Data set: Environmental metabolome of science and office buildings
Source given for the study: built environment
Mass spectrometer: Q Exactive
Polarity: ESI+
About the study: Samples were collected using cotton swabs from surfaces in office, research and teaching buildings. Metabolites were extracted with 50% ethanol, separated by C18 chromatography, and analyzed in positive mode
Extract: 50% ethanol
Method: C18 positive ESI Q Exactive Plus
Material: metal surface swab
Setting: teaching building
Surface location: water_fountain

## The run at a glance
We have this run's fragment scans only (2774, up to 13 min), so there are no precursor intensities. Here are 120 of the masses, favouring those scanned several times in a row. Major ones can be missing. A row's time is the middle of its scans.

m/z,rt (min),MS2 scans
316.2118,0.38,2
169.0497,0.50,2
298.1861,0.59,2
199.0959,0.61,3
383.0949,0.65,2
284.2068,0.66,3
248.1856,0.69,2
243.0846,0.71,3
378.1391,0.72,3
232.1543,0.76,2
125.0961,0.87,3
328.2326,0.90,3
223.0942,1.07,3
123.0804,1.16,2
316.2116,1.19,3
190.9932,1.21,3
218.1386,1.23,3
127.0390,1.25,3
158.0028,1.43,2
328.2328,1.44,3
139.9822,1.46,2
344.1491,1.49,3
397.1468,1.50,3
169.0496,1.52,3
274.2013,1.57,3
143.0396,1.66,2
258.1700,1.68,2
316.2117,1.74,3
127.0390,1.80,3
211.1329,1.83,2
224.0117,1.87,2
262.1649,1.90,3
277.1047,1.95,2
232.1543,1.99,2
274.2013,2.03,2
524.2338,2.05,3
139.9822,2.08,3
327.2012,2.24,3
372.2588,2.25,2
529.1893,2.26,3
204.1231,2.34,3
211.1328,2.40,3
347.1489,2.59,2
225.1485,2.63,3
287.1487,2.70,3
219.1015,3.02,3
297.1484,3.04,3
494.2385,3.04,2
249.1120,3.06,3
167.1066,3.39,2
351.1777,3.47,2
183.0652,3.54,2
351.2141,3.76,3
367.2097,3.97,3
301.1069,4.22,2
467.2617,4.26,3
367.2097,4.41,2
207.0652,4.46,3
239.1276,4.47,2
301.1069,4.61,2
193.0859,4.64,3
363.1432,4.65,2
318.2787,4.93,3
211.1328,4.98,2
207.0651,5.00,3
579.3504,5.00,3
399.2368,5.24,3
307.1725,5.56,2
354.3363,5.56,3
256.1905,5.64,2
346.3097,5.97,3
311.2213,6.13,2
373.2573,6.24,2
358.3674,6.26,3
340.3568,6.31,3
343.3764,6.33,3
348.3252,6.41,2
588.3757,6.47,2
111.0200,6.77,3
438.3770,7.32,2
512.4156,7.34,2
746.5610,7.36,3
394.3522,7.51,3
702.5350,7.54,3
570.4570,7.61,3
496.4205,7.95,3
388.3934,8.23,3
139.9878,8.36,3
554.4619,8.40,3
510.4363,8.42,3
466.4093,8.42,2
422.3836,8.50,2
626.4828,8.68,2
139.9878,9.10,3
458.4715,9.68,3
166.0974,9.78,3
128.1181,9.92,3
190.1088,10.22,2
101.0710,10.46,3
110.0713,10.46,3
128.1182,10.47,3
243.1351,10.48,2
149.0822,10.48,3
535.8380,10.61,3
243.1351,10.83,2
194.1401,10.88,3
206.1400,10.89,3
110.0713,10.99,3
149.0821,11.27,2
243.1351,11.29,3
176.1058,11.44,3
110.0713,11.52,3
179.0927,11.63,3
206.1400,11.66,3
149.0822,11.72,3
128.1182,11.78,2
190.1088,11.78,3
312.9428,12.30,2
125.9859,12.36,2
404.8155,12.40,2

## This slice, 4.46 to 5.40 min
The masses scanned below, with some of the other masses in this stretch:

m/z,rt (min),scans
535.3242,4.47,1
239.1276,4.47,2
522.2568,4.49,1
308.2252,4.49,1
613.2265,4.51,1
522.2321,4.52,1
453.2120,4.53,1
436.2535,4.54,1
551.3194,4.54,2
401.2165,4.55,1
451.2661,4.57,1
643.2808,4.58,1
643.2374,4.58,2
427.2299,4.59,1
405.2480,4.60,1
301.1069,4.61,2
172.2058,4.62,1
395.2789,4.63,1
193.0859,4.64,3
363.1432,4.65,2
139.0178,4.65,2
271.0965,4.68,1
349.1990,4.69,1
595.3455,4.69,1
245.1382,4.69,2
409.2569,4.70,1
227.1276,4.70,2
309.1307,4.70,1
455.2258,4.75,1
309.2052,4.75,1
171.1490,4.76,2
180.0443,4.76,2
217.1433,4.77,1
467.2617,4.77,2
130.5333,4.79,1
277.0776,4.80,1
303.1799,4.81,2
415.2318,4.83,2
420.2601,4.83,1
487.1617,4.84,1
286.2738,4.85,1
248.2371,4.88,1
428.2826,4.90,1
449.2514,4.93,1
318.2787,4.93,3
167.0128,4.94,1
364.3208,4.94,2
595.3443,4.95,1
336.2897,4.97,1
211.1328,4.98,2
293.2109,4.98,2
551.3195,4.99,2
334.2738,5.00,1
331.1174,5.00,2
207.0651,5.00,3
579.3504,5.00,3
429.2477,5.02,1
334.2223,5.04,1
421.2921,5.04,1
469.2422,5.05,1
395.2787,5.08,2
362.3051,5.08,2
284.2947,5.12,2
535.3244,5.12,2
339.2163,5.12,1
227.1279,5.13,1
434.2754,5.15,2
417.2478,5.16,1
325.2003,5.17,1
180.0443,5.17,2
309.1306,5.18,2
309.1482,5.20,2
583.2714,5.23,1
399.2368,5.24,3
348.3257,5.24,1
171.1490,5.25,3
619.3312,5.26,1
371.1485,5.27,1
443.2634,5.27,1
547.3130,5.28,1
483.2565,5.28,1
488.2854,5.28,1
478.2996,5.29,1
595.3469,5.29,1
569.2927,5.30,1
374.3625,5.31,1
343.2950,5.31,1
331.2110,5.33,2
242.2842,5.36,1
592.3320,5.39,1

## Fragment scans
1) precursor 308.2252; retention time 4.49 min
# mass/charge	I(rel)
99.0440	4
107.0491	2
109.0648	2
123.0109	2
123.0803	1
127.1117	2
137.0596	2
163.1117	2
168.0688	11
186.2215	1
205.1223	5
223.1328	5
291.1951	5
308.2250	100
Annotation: Small ions: 107.0491 C7H7O+, 99.0440 C5H7O2+.

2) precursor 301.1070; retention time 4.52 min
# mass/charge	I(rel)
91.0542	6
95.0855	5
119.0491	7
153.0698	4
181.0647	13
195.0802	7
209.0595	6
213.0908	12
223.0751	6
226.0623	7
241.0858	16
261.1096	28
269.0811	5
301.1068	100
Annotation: Composition C17H17O5+; not identified further. Estimated probability 0.95.
Annotated peaks:
  91.0542 = C7H7+
  95.0855 = C7H11+
  119.0491 = C8H7O+
  153.0698 = C12H9+
  181.0647 = C13H9O+
  195.0802 = C14H11O+
  209.0595 = C14H9O2+
  213.0908 = C14H13O2+
  223.0751 = C15H11O2+
  226.0623 = C14H10O3+•
  241.0858 = C15H13O3+
  269.0811 = C16H13O4+
  301.1068 = precursor

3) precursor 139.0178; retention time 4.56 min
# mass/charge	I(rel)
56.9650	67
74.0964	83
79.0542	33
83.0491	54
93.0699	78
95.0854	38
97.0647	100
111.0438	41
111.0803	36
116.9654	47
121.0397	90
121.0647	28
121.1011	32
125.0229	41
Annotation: No annotation.

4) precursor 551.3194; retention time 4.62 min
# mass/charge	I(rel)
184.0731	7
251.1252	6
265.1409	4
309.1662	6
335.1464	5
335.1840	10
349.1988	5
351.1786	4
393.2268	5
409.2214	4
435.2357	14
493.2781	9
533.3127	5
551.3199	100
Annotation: Not annotated.

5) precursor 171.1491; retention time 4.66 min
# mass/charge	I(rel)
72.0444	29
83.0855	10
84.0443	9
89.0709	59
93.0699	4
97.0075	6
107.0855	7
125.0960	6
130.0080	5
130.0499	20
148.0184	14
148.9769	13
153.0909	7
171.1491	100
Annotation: Ion C9H19N2O+, likely [M+H]+ of C9H18N2O; structure open. Estimated probability 0.90.
Annotated peaks:
  72.0444 = C3H6NO+
  83.0855 = C6H11+
  84.0443 = C4H6NO+
  89.0709 = C3H9N2O+
  93.0699 = C7H9+
  107.0855 = C8H11+
  125.0960 = C8H13O+
  171.1491 = precursor
Chance of each structure for C9H18N2O [M+H]+:
  3-Cyclohexyl-1,1-dimethylurea, CN(C)C(=O)NC1CCCCC1 (0.14)
  other (0.86)

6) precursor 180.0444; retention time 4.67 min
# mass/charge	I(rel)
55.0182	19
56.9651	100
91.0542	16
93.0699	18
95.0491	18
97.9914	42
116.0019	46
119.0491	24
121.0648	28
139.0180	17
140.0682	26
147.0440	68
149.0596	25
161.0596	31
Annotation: Reads as calcium adduct ion (CaC6H10N3O+). This scan alone may not settle the call. Estimated probability 0.92.

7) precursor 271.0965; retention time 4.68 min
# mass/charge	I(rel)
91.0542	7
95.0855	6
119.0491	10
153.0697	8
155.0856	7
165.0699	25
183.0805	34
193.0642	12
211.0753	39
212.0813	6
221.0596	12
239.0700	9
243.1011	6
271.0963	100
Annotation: Tentatively COc1cc(C=Cc2ccc(O)c(C=O)c2)ccc1O or a related isomer (C16H14O4, [M+H]+). Estimated probability 0.50.
Annotated peaks:
  91.0542 = C7H7+
  119.0491 = C8H7O+
  153.0697 = C12H9+
  155.0856 = C12H11+
  165.0699 = C13H9+
  183.0805 = C13H11O+
  193.0642 = C14H9O+
  211.0753 = C14H11O2+
  221.0596 = C15H9O2+
  239.0700 = C15H11O3+
  243.1011 = C15H15O3+
  271.0963 = precursor
Chance of each structure for C16H14O4 [M+H]+:
  COc1cc(C=Cc2ccc(O)c(C=O)c2)ccc1O (0.12)
  COc1cc(C=Cc2ccc(O)cc2)cc(C=O)c1O (in silico) (0.05)
  other (0.83)

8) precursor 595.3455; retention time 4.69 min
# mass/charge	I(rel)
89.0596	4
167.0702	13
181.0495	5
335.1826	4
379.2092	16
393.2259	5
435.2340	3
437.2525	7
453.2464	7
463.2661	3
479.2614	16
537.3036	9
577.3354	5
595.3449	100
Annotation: Ion formula probably C30H52NaO10+. Estimated probability 0.59.
Annotated peaks:
  89.0596 = C4H9O2+
  167.0702 = C9H11O3+
  181.0495 = C9H9O4+
  335.1826 = C17H28NaO5+
  379.2092 = C19H32NaO6+
  435.2340 = C22H36NaO7+
  437.2525 = C24H37O7+
  463.2661 = C24H40NaO7+
  479.2614 = C24H40NaO8+
  577.3354 = C30H50NaO9+
  595.3449 = precursor

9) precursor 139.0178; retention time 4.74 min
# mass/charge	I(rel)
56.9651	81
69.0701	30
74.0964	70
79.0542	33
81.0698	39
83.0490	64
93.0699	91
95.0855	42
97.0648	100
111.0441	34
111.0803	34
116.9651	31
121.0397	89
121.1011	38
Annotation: Not annotated.

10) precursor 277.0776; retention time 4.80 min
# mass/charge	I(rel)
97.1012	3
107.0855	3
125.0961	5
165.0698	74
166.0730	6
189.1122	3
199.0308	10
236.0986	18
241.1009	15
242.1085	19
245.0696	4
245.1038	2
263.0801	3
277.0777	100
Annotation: Composition C19H14Cl+; not identified further. Estimated probability 0.95.
Annotated peaks:
  165.0698 = C13H9+
  199.0308 = C13H8Cl+
  241.1009 = C19H13+
  242.1085 = C19H14+•
  277.0777 = precursor

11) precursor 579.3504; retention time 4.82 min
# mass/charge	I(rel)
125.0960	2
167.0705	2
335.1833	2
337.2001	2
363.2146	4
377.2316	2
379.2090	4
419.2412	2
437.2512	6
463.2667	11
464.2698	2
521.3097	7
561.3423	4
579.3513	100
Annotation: Small ions: 167.0705 C9H11O3+, 125.0960 C8H13O+.

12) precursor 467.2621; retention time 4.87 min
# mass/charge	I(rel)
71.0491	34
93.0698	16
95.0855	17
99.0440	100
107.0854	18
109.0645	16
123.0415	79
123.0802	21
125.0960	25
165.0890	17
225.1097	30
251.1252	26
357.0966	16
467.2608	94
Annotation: Ion formula probably C23H40NaO8+. Another ion of the same compound would help confirm this. Estimated probability 0.66.
Annotated peaks:
  71.0491 = C4H7O+
  93.0698 = C7H9+
  95.0855 = C7H11+
  99.0440 = C5H7O2+
  107.0854 = C8H11+
  109.0645 = C7H9O+
  123.0415 = C5H8NaO2+
  123.0802 = C8H11O+
  125.0960 = C8H13O+
  165.0890 = C8H14NaO2+
  225.1097 = C10H18NaO4+
  251.1252 = C12H20NaO4+
  467.2608 = precursor

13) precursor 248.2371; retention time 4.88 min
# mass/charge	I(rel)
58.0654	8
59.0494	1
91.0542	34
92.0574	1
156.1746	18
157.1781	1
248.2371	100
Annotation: Composition C17H30N+; not identified further. Estimated probability 1.00.
Annotated peaks:
  58.0654 = C3H8N+
  91.0542 = C7H7+
  156.1746 = C10H22N+
  248.2371 = precursor

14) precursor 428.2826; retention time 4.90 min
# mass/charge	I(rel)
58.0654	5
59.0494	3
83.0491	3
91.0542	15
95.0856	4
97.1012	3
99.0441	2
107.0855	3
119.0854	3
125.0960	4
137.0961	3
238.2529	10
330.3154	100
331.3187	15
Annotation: Level 4: C23H41NO4S | [M+H]+.
Annotated peaks:
  58.0654 = C3H8N+
  91.0542 = C7H7+
  125.0960 = C8H13O+
  238.2529 = C16H32N+
  330.3154 = C23H40N+

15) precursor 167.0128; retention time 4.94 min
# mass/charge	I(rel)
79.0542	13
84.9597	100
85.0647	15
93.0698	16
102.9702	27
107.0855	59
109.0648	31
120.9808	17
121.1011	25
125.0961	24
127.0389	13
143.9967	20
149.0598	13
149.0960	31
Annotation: Reads as calcium adduct ion (CaC5H7N2O2+). Estimated probability 0.54.

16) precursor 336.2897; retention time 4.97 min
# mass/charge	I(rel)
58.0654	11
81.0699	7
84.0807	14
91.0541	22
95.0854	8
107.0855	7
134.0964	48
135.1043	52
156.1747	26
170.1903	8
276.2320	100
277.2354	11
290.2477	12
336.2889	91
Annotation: Ion C21H38NO2+, likely [M]+ of C21H38NO2; structure open. Estimated probability 0.82.
Annotated peaks:
  58.0654 = C3H8N+
  81.0699 = C6H9+
  84.0807 = C5H10N+
  91.0541 = C7H7+
  95.0854 = C7H11+
  107.0855 = C8H11+
  134.0964 = C9H12N+
  135.1043 = C9H13N+•
  156.1747 = C10H22N+
  170.1903 = C11H24N+
  276.2320 = C18H30NO+
  290.2477 = C19H32NO+
  336.2889 = precursor
Chance of each structure:
  C[N+](C)(CCCCCCCCCCC(O)CO)Cc1ccccc1 as [M]+ (in silico) (0.14)
  3alpha-hydroxy-5alpha-pregnan-20-one, CC(=O)C1CCC2C3CCC4CC(O)CCC4(C)C3CCC12C as [M+NH4]+ (0.04)
  other (0.82)

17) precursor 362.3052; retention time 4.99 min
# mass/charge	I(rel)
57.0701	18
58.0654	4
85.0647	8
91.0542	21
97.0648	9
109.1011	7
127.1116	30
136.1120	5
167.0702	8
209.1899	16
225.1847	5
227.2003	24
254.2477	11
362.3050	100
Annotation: Ion C23H40NO2+, likely [M]+ of C23H40NO2; structure open. Estimated probability 0.87.
Annotated peaks:
  57.0701 = C4H9+
  58.0654 = C3H8N+
  85.0647 = C5H9O+
  91.0542 = C7H7+
  97.0648 = C6H9O+
  109.1011 = C8H13+
  127.1116 = C8H15O+
  136.1120 = C9H14N+
  209.1899 = C14H25O+
  225.1847 = C14H25O2+
  227.2003 = C14H27O2+
  254.2477 = C16H32NO+
  362.3050 = precursor
Chance of each structure for C23H40NO2 [M]+:
  C[N+](C)(CCCCCCCCCCCCCC(=O)O)Cc1ccccc1 (0.11)
  other (0.89)

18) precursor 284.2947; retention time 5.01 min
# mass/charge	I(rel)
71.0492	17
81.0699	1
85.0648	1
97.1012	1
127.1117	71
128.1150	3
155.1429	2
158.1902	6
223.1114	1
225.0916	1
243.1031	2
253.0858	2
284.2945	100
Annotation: Composition C18H38NO+; not identified further. Estimated probability 0.99.
Annotated peaks:
  71.0492 = C4H7O+
  127.1117 = C8H15O+
  158.1902 = C10H24N+
  284.2945 = precursor

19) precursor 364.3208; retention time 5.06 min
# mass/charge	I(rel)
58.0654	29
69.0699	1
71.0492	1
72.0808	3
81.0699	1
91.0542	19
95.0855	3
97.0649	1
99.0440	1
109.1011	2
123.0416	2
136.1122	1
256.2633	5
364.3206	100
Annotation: Ion C23H42NO2+, likely [M]+ of C23H42NO2; structure open. Estimated probability 0.82.
Annotated peaks:
  58.0654 = C3H8N+
  71.0492 = C4H7O+
  72.0808 = C4H10N+
  81.0699 = C6H9+
  91.0542 = C7H7+
  95.0855 = C7H11+
  97.0649 = C6H9O+
  99.0440 = C5H7O2+
  109.1011 = C8H13+
  256.2633 = C16H34NO+
  364.3206 = precursor
Chance of each structure for C23H42NO2 [M]+:
  C[N+](C)(CCCCCCCCCCCCC(O)CO)Cc1ccccc1 (in silico) (0.12)
  other (0.88)

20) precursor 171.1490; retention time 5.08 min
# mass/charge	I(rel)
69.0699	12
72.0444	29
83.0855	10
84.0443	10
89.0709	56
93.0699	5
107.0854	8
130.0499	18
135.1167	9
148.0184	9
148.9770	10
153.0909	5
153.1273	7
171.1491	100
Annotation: Ion C9H19N2O+, likely [M+H]+ of C9H18N2O; structure open. Estimated probability 0.89.
Annotated peaks:
  69.0699 = C5H9+
  72.0444 = C3H6NO+
  83.0855 = C6H11+
  84.0443 = C4H6NO+
  89.0709 = C3H9N2O+
  93.0699 = C7H9+
  107.0854 = C8H11+
  171.1491 = precursor
Chance of each structure for C9H18N2O [M+H]+:
  3-Cyclohexyl-1,1-dimethylurea, CN(C)C(=O)NC1CCCCC1 (0.14)
  other (0.86)

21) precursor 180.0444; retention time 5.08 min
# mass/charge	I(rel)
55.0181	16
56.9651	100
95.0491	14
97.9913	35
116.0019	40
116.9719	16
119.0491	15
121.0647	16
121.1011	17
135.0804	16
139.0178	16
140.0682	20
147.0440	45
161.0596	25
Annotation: Small ions: 55.0181 C3H3O+.

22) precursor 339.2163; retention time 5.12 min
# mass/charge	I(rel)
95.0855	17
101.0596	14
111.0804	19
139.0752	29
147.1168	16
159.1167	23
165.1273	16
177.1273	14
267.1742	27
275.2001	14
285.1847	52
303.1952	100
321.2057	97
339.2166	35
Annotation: Composition C19H31O5+; not identified further. Estimated probability 0.99.
Annotated peaks:
  95.0855 = C7H11+
  101.0596 = C5H9O2+
  111.0804 = C7H11O+
  139.0752 = C8H11O2+
  147.1168 = C11H15+
  159.1167 = C12H15+
  165.1273 = C11H17O+
  177.1273 = C12H17O+
  267.1742 = C19H23O+
  275.2001 = C18H27O2+
  285.1847 = C19H25O2+
  303.1952 = C19H27O3+
  321.2057 = C19H29O4+
  339.2166 = precursor

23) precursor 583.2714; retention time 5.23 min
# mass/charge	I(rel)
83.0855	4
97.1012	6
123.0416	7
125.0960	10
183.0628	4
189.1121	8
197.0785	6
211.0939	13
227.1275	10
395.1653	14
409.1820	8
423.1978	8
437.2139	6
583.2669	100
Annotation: Precursor loses C6H10O4 to 437.2139. Small ions: 125.0960 C8H13O+, 97.1012 C7H13+, 83.0855 C6H11+.

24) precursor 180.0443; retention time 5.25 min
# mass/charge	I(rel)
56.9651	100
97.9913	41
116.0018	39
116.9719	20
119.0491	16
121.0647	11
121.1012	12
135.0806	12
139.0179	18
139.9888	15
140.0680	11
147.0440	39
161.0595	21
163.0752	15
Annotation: No confident match or formula.

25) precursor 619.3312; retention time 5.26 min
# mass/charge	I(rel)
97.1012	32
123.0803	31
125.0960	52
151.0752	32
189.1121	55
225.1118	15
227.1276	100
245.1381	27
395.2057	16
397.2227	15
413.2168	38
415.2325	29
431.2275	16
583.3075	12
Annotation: Ion formula probably C30H51O13+.
Annotated peaks:
  97.1012 = C7H13+
  123.0803 = C8H11O+
  125.0960 = C8H13O+
  151.0752 = C9H11O2+
  189.1121 = C9H17O4+
  225.1118 = C12H17O4+
  227.1276 = C12H19O4+
  245.1381 = C12H21O5+
  395.2057 = C21H31O7+
  397.2227 = C21H33O7+
  413.2168 = C21H33O8+
  415.2325 = C21H35O8+
  431.2275 = C21H35O9+

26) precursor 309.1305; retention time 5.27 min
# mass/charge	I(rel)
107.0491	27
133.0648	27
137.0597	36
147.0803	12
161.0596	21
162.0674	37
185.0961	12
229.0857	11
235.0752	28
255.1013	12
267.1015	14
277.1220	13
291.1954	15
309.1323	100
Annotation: [M+Na]+ of C14H22O6; best candidate, uncertain: C=C(C)C(=O)OCCOCCOCCOC(=O)C(=C)C. Another ion of the same compound would help confirm this. Estimated probability 0.52.
Annotated peaks:
  107.0491 = C7H7O+
  133.0648 = C9H9O+
  137.0597 = C8H9O2+
  147.0803 = C10H11O+
  161.0596 = C10H9O2+
  162.0674 = C10H10O2+•
  185.0961 = C13H13O+
  309.1323 = precursor

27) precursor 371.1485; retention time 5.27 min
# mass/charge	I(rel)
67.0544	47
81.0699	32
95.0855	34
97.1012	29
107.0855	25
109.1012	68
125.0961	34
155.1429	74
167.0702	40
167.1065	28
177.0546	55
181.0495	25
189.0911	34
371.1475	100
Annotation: Ion formula probably C21H23O6+. Estimated probability 0.77.
Annotated peaks:
  67.0544 = C5H7+
  81.0699 = C6H9+
  95.0855 = C7H11+
  97.1012 = C7H13+
  107.0855 = C8H11+
  109.1012 = C8H13+
  125.0961 = C8H13O+
  167.0702 = C9H11O3+
  167.1065 = C10H15O2+
  177.0546 = C10H9O3+
  181.0495 = C9H9O4+
  189.0911 = C12H13O2+
  371.1475 = precursor

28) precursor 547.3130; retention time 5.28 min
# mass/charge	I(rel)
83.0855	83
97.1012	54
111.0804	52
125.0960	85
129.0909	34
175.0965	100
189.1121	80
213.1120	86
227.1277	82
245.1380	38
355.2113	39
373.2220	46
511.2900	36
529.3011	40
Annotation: Ion formula probably C27H47O11+.
Annotated peaks:
  83.0855 = C6H11+
  97.1012 = C7H13+
  111.0804 = C7H11O+
  125.0960 = C8H13O+
  129.0909 = C7H13O2+
  175.0965 = C8H15O4+
  189.1121 = C9H17O4+
  213.1120 = C11H17O4+
  227.1277 = C12H19O4+
  245.1380 = C12H21O5+
  355.2113 = C19H31O6+
  373.2220 = C19H33O7+
  511.2900 = C27H43O9+
  529.3011 = C27H45O10+

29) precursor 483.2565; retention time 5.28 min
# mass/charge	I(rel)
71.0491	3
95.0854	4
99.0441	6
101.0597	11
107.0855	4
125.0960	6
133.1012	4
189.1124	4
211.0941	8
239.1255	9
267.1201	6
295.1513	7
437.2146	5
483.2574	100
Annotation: Ion formula probably C23H40NaO9+.
Annotated peaks:
  71.0491 = C4H7O+
  95.0854 = C7H11+
  99.0441 = C5H7O2+
  101.0597 = C5H9O2+
  107.0855 = C8H11+
  125.0960 = C8H13O+
  133.1012 = C10H13+
  189.1124 = C9H17O4+
  211.0941 = C9H16NaO4+
  239.1255 = C11H20NaO4+
  267.1201 = C12H20NaO5+
  295.1513 = C14H24NaO5+
  437.2146 = C21H34NaO8+
  483.2574 = precursor

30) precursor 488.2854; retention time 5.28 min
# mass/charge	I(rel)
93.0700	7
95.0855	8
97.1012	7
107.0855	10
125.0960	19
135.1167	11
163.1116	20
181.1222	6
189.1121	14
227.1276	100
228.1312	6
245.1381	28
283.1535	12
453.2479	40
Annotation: Ion C24H42NO9+, likely [M+NH4]+ of C24H38O9; structure open. Another ion of the same compound would help confirm this. Estimated probability 0.71.
Annotated peaks:
  93.0700 = C7H9+
  95.0855 = C7H11+
  97.1012 = C7H13+
  107.0855 = C8H11+
  125.0960 = C8H13O+
  135.1167 = C10H15+
  163.1116 = C11H15O+
  181.1222 = C11H17O2+
  189.1121 = C9H17O4+
  227.1276 = C12H19O4+
  245.1381 = C12H21O5+
  283.1535 = C15H23O5+
  453.2479 = C24H37O8+

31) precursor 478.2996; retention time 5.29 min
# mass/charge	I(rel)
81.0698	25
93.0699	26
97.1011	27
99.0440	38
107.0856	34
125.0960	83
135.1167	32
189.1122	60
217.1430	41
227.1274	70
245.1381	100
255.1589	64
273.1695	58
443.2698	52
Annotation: Ion formula probably C23H44NO9+.
Annotated peaks:
  81.0698 = C6H9+
  93.0699 = C7H9+
  97.1011 = C7H13+
  99.0440 = C5H7O2+
  107.0856 = C8H11+
  125.0960 = C8H13O+
  135.1167 = C10H15+
  189.1122 = C9H17O4+
  217.1430 = C11H21O4+
  227.1274 = C12H19O4+
  245.1381 = C12H21O5+
  255.1589 = C14H23O4+
  273.1695 = C14H25O5+

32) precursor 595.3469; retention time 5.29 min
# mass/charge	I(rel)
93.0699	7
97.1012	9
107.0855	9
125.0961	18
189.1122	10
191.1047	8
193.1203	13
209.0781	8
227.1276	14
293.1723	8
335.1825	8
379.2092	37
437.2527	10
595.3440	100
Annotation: Ion formula probably C30H52NaO10+. This scan alone may not settle the call. Estimated probability 0.64.
Annotated peaks:
  93.0699 = C7H9+
  97.1012 = C7H13+
  107.0855 = C8H11+
  125.0961 = C8H13O+
  189.1122 = C9H17O4+
  191.1047 = C10H16NaO2+
  193.1203 = C10H18NaO2+
  209.0781 = C9H14NaO4+
  227.1276 = C12H19O4+
  293.1723 = C15H26NaO4+
  335.1825 = C17H28NaO5+
  379.2092 = C19H32NaO6+
  437.2527 = C24H37O7+
  595.3440 = precursor

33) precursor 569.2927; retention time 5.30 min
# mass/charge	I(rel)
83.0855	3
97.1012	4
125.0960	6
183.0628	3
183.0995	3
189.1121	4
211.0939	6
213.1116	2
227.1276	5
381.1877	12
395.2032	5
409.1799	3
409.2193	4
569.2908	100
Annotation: Ion C27H46NaO11+, likely [M+Na]+ of C27H46O11; structure open. Estimated probability 0.76.
Annotated peaks:
  83.0855 = C6H11+
  97.1012 = C7H13+
  125.0960 = C8H13O+
  183.0628 = C7H12NaO4+
  183.0995 = C8H16NaO3+
  189.1121 = C9H17O4+
  211.0939 = C9H16NaO4+
  213.1116 = C11H17O4+
  227.1276 = C12H19O4+
  381.1877 = C18H30NaO7+
  395.2032 = C19H32NaO7+
  409.2193 = C20H34NaO7+
  569.2908 = precursor

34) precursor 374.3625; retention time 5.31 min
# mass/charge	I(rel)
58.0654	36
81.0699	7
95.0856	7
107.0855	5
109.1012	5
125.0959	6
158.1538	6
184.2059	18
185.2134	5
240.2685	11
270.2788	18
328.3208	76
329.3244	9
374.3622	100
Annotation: Ion formula probably C22H48NO3+. Estimated probability 0.84.
Annotated peaks:
  58.0654 = C3H8N+
  81.0699 = C6H9+
  95.0856 = C7H11+
  107.0855 = C8H11+
  109.1012 = C8H13+
  125.0959 = C8H13O+
  158.1538 = C9H20NO+
  184.2059 = C12H26N+
  240.2685 = C16H34N+
  270.2788 = C17H36NO+
  328.3208 = C20H42NO2+
  374.3622 = precursor

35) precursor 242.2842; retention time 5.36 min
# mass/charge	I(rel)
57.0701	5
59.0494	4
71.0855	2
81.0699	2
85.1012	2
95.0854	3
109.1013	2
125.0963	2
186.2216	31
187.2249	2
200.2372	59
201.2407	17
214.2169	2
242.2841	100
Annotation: Composition C16H36N+; not identified further. Estimated probability 0.98.
Annotated peaks:
  57.0701 = C4H9+
  186.2216 = C12H28N+
  200.2372 = C13H30N+
  242.2841 = precursor

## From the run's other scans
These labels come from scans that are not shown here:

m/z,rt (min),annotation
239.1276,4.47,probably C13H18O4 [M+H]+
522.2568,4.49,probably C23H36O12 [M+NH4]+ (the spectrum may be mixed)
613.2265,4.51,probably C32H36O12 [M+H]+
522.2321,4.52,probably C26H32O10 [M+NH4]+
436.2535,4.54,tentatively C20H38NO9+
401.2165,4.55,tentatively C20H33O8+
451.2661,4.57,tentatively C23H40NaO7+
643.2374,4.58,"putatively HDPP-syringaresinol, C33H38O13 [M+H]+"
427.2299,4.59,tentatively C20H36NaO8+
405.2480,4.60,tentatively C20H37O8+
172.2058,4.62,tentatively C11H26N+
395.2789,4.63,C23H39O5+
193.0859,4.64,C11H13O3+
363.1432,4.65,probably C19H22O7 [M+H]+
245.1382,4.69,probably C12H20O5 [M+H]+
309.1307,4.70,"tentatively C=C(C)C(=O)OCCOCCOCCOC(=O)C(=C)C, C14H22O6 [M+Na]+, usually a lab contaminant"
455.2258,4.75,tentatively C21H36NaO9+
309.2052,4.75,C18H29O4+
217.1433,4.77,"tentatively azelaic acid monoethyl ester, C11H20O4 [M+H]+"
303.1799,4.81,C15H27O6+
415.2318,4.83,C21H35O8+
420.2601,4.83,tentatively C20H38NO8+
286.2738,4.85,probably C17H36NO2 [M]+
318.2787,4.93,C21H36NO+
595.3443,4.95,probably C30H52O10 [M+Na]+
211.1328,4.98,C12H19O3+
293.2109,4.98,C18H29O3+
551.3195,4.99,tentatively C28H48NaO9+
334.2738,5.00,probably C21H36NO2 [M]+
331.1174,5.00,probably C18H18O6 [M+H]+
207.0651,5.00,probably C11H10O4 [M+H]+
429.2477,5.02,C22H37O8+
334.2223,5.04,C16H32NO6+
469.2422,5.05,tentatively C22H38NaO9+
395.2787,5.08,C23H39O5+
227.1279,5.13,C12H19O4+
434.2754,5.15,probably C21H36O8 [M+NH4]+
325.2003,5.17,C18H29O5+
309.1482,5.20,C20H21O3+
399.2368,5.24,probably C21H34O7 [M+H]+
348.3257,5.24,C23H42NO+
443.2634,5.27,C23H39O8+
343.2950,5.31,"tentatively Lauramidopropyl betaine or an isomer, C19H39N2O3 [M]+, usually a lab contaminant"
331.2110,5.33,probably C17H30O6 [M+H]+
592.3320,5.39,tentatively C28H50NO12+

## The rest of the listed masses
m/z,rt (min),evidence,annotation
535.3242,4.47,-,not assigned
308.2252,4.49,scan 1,not assigned
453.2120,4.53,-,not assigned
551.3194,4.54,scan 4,not assigned
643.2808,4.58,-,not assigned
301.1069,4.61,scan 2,C17H17O5+
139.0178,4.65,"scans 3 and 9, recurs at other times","not assigned (perhaps background, or a peak's tail)"
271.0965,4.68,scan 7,"tentatively COc1cc(C=Cc2ccc(O)c(C=O)c2)ccc1O or an isomer, C16H14O4 [M+H]+"
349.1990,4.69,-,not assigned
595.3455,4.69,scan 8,tentatively C30H52NaO10+
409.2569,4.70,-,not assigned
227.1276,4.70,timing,probably [M+H-H2O]+ of the molecule that gives 245.1382 (C12H20O5)
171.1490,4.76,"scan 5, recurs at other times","probably C9H18N2O [M+H]+ (perhaps background, or a peak's tail)"
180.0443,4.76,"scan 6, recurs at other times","probably a calcium adduct ion (perhaps background, or a peak's tail)"
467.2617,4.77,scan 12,tentatively C23H40NaO8+
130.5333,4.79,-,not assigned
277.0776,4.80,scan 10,C19H14Cl+
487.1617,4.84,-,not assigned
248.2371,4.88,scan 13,C17H30N+
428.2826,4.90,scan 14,probably C23H41NO4S [M+H]+
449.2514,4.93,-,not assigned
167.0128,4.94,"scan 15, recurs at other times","probably a calcium adduct ion (perhaps background, or a peak's tail)"
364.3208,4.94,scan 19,probably C23H42NO2 [M]+
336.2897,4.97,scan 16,probably C21H38NO2 [M]+
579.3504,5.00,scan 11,not assigned
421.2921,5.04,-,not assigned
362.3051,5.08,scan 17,probably C23H40NO2 [M]+
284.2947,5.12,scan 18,C18H38NO+
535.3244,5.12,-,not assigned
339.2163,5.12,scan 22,C19H31O5+
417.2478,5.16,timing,probably [M+H]+ of the molecule that gives 434.2754 (C21H36O8)
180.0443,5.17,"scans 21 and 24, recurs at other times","not assigned (perhaps background, or a peak's tail)"
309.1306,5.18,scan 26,"tentatively C=C(C)C(=O)OCCOCCOCCOC(=O)C(=C)C, C14H22O6 [M+Na]+, usually a lab contaminant"
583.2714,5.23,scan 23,not assigned
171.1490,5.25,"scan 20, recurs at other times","probably C9H18N2O [M+H]+ (perhaps background, or a peak's tail)"
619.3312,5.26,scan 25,tentatively C30H51O13+
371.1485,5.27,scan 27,tentatively C21H23O6+
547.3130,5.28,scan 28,tentatively C27H47O11+
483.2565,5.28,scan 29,tentatively C23H40NaO9+
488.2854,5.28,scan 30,probably C24H38O9 [M+NH4]+
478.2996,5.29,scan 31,tentatively C23H44NO9+
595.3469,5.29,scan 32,tentatively C30H52NaO10+
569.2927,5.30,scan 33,probably C27H46O11 [M+Na]+
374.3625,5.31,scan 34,tentatively C22H48NO3+
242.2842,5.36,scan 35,C16H36N+

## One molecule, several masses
- At 4.69 min, 2 masses probably come from one molecule, C12H20O5: 245.1382 [M+H]+ and 227.1276 [M+H-H2O]+.
- At 5.15 min, 2 masses probably come from one molecule, C21H36O8: 434.2754 [M+NH4]+ and 417.2478 [M+H]+.